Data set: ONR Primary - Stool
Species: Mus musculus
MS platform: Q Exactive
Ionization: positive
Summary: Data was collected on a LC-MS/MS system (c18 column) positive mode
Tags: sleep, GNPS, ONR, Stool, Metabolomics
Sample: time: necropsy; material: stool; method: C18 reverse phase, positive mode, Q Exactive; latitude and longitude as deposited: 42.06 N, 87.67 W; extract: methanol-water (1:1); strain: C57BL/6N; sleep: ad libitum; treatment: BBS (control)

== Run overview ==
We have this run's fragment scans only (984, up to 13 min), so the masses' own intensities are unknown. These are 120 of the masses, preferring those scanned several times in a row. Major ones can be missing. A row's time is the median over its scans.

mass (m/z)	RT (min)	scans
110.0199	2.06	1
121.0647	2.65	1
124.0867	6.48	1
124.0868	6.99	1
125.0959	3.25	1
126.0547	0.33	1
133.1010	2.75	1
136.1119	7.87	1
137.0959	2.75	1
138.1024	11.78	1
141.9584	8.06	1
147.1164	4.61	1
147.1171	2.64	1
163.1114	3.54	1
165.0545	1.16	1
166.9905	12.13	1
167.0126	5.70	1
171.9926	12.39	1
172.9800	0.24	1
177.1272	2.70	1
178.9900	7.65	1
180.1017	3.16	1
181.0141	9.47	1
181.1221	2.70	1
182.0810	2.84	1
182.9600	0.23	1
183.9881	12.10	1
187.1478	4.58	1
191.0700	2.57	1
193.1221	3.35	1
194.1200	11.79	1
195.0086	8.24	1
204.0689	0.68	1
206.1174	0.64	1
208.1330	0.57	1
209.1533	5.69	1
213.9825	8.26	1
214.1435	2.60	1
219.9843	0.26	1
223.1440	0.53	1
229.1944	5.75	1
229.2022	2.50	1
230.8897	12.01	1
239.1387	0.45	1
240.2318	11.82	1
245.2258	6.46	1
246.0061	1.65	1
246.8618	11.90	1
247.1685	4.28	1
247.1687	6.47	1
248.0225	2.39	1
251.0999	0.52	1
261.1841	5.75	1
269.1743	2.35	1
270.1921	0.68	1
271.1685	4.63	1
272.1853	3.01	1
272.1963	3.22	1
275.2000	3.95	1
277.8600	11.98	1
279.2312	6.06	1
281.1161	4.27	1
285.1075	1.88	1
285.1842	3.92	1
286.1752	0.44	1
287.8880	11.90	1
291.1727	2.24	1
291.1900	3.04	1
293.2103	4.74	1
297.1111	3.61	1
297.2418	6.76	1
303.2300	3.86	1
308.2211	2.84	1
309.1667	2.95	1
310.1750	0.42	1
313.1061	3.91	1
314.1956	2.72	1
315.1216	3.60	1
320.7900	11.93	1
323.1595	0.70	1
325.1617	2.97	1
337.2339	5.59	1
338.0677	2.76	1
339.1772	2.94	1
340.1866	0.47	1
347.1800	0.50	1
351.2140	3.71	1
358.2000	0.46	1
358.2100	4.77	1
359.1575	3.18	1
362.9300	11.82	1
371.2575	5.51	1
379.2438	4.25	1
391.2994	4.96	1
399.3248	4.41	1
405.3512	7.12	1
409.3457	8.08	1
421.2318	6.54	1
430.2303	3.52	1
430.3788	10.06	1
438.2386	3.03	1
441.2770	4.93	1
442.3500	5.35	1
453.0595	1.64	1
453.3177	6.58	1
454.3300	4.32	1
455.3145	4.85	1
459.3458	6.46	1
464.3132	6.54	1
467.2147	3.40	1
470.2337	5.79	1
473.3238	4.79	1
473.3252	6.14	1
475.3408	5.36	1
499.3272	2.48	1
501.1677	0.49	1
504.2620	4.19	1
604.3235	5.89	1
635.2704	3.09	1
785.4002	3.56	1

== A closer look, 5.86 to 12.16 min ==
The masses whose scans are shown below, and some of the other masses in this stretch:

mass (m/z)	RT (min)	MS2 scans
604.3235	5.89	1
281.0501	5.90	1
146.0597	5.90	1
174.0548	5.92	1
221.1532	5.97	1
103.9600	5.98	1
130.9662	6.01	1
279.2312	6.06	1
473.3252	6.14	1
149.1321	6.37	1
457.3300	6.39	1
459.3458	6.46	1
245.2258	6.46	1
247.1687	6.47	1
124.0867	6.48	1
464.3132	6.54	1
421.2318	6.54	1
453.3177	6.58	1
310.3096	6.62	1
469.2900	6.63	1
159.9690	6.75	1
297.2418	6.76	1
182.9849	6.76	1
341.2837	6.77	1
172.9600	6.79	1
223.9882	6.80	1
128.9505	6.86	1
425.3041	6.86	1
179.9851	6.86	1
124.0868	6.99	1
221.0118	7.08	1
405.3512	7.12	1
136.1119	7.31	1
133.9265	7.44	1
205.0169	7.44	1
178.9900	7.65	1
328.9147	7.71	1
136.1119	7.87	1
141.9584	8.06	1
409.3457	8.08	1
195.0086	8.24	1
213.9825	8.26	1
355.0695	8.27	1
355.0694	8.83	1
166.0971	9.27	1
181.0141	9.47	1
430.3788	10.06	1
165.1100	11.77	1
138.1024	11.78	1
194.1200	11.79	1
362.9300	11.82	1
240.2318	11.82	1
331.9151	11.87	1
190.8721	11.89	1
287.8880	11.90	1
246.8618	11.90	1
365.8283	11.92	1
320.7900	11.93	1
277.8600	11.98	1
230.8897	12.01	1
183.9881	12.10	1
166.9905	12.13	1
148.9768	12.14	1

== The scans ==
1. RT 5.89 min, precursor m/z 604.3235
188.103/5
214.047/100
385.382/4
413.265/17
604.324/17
C34H47NNaO7+; most likely C34H47NO7 as [M+Na]+. No structure assigned. This scan alone may not settle the call.
Assigned peaks:
  214.047: C10H9NNaO3+
  413.265: C24H38NaO4+
  604.324: precursor
Ranked candidates for C34H47NO7 [M+Na]+:
  CC(CCC(=O)O)C1CCC2C3C(O)CC4CC(OC(=O)CC5C(=O)Nc6ccccc65)CCC4(C)C3CC(O)C12C (in silico): 0.10
  other: 0.90

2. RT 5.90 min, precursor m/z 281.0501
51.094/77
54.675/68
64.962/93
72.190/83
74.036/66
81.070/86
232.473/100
Reads as siloxane background ion. This scan alone may not settle the call.

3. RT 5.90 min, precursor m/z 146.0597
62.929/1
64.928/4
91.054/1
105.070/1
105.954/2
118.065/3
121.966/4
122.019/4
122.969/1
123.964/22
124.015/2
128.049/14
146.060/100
Tentative composition C9H8NO+.

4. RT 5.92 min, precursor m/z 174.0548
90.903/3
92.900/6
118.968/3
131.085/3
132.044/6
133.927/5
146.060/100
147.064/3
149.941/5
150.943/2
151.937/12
Tentatively 2-quinolinecarboxylic acid, O=C(O)c1ccc2ccccc2n1 (C10H7NO2, [M+H]+).
Assigned peaks:
  132.044: C8H6NO+ (C2H2O lost)
  146.060: C9H8NO+ (CO lost)
Ranked candidates for C10H7NO2 [M+H]+:
  2-quinolinecarboxylic acid, O=C(O)c1ccc2ccccc2n1: 0.68
  other: 0.32

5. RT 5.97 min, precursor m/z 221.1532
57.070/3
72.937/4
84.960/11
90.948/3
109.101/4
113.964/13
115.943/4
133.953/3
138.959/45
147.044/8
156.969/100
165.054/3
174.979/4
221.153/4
Tentative composition C14H21O2+. Much of the strong signal is not assigned to this ion.

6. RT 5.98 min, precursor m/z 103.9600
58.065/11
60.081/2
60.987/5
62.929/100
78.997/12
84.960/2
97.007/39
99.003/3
Reads as inorganic or metal-containing ion.

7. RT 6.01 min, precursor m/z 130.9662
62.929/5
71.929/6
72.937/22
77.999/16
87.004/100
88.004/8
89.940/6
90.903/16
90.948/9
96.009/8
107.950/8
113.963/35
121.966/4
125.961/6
Reads as inorganic or metal-containing ion.

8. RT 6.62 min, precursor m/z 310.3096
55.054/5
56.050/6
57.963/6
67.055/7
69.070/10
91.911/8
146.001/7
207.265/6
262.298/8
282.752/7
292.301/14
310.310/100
The ion is C20H40NO+.

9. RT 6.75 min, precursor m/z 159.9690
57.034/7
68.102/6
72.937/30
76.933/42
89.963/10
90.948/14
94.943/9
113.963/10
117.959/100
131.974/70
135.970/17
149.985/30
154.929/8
Reads as inorganic or metal-containing ion.

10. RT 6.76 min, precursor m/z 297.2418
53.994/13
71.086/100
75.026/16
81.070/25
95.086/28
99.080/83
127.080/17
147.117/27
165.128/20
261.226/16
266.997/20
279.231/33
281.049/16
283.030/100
The ion is C18H33O3+. Likely class: Fatty Acyls.
Assigned peaks:
  71.086: C5H11+
  81.070: C6H9+
  95.086: C7H11+
  99.080: C6H11O+
  147.117: C11H15+
  165.128: C11H17O+
  279.231: C18H31O2+ (H2O lost)

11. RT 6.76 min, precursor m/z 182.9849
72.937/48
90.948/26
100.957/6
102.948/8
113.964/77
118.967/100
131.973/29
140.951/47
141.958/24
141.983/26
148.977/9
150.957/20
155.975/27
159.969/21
Reads as inorganic or metal-containing ion.

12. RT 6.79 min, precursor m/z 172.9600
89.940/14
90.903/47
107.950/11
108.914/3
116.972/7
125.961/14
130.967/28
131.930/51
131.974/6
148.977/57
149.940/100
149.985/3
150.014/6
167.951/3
Reads as inorganic or metal-containing ion.

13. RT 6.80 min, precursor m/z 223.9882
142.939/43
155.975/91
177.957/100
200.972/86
Reads as inorganic or metal-containing ion.

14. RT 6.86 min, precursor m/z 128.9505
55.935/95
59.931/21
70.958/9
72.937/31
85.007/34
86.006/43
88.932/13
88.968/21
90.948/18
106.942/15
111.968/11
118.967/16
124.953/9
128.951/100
Reads as inorganic or metal-containing ion.

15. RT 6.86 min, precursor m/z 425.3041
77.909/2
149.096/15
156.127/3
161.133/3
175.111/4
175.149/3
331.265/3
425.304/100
Tentative composition C28H41O3+.
Assigned peaks:
  149.096: C10H13O+
  161.133: C12H17+
  175.111: C12H15O+
  425.304: precursor

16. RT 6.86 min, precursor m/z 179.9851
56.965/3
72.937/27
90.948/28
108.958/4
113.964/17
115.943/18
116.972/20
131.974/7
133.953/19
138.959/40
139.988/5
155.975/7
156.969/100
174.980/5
Probably not a sample metabolite as such: iron adduct ion, FeC5H6N3O+.

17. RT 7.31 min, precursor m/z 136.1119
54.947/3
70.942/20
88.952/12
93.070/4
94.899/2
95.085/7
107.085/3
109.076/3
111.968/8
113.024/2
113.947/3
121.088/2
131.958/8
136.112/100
Tentative composition C9H14N+.

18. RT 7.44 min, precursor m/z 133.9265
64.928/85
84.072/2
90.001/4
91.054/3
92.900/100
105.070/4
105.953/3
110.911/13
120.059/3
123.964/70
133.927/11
Reads as inorganic or metal-containing ion.

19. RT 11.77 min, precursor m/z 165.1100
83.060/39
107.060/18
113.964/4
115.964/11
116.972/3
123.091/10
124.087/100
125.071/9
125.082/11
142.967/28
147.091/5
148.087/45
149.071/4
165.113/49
Low-mass fragments fit 83.060 C4H7N2+.

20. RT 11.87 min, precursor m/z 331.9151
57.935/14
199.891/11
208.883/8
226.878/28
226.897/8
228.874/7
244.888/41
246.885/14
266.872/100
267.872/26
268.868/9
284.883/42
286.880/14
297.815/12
Reads as inorganic or metal-containing ion.

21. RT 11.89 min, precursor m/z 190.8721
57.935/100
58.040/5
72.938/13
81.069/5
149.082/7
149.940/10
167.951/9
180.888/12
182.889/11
Reads as inorganic or metal-containing ion.

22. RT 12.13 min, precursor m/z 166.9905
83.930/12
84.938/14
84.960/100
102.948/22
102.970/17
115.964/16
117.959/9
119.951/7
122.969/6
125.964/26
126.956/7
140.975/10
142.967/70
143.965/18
Reads as inorganic or metal-containing ion.

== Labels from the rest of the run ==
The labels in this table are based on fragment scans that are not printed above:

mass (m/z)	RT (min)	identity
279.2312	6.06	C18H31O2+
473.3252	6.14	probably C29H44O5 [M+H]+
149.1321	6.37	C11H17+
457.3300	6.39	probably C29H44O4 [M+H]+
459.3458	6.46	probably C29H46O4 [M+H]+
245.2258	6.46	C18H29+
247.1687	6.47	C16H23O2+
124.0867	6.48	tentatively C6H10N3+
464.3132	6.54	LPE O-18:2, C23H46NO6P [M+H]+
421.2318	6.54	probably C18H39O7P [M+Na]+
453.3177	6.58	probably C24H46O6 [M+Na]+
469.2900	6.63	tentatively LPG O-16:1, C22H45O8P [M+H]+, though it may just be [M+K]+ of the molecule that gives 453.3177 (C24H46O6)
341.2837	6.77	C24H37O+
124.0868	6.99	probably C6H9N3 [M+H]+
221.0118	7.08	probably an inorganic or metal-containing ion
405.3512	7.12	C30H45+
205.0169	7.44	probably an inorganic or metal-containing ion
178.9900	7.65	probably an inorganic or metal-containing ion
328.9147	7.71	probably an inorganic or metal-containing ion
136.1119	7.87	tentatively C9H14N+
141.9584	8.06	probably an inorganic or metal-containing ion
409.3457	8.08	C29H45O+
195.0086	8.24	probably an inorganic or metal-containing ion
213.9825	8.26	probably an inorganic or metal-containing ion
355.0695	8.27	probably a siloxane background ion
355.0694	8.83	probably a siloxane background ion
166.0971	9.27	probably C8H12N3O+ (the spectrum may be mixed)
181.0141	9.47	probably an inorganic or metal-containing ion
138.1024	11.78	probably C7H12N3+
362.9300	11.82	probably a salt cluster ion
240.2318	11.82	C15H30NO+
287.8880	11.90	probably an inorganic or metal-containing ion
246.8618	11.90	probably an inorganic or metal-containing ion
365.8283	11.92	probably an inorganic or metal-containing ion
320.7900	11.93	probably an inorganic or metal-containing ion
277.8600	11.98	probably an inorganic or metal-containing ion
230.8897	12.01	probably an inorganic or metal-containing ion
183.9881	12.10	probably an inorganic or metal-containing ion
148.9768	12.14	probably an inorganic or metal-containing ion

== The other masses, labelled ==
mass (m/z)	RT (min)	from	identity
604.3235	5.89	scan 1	probably C34H47NO7 [M+Na]+
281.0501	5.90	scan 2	probably a siloxane background ion
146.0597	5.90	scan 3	tentatively C9H8NO+
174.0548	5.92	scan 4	tentatively 2-quinolinecarboxylic acid, C10H7NO2 [M+H]+
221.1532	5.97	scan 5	tentatively C14H21O2+ (the spectrum may be mixed)
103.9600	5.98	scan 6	probably an inorganic or metal-containing ion
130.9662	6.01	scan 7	probably an inorganic or metal-containing ion
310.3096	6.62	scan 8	probably C20H40NO+
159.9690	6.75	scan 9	probably an inorganic or metal-containing ion
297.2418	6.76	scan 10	C18H33O3+
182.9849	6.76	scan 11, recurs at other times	probably an inorganic or metal-containing ion (perhaps background, or a peak's tail)
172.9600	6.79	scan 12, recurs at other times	probably an inorganic or metal-containing ion (perhaps background, or a peak's tail)
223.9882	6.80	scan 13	probably an inorganic or metal-containing ion
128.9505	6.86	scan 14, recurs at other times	probably an inorganic or metal-containing ion (perhaps background, or a peak's tail)
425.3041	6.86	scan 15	tentatively C28H41O3+
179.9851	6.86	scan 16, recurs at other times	probably an iron adduct ion (perhaps background, or a peak's tail)
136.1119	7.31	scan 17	tentatively C9H14N+
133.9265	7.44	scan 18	probably an inorganic or metal-containing ion
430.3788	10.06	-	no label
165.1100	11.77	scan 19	no label
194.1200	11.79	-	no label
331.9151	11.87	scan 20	probably an inorganic or metal-containing ion
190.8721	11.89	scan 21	probably an inorganic or metal-containing ion
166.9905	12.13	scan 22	probably an inorganic or metal-containing ion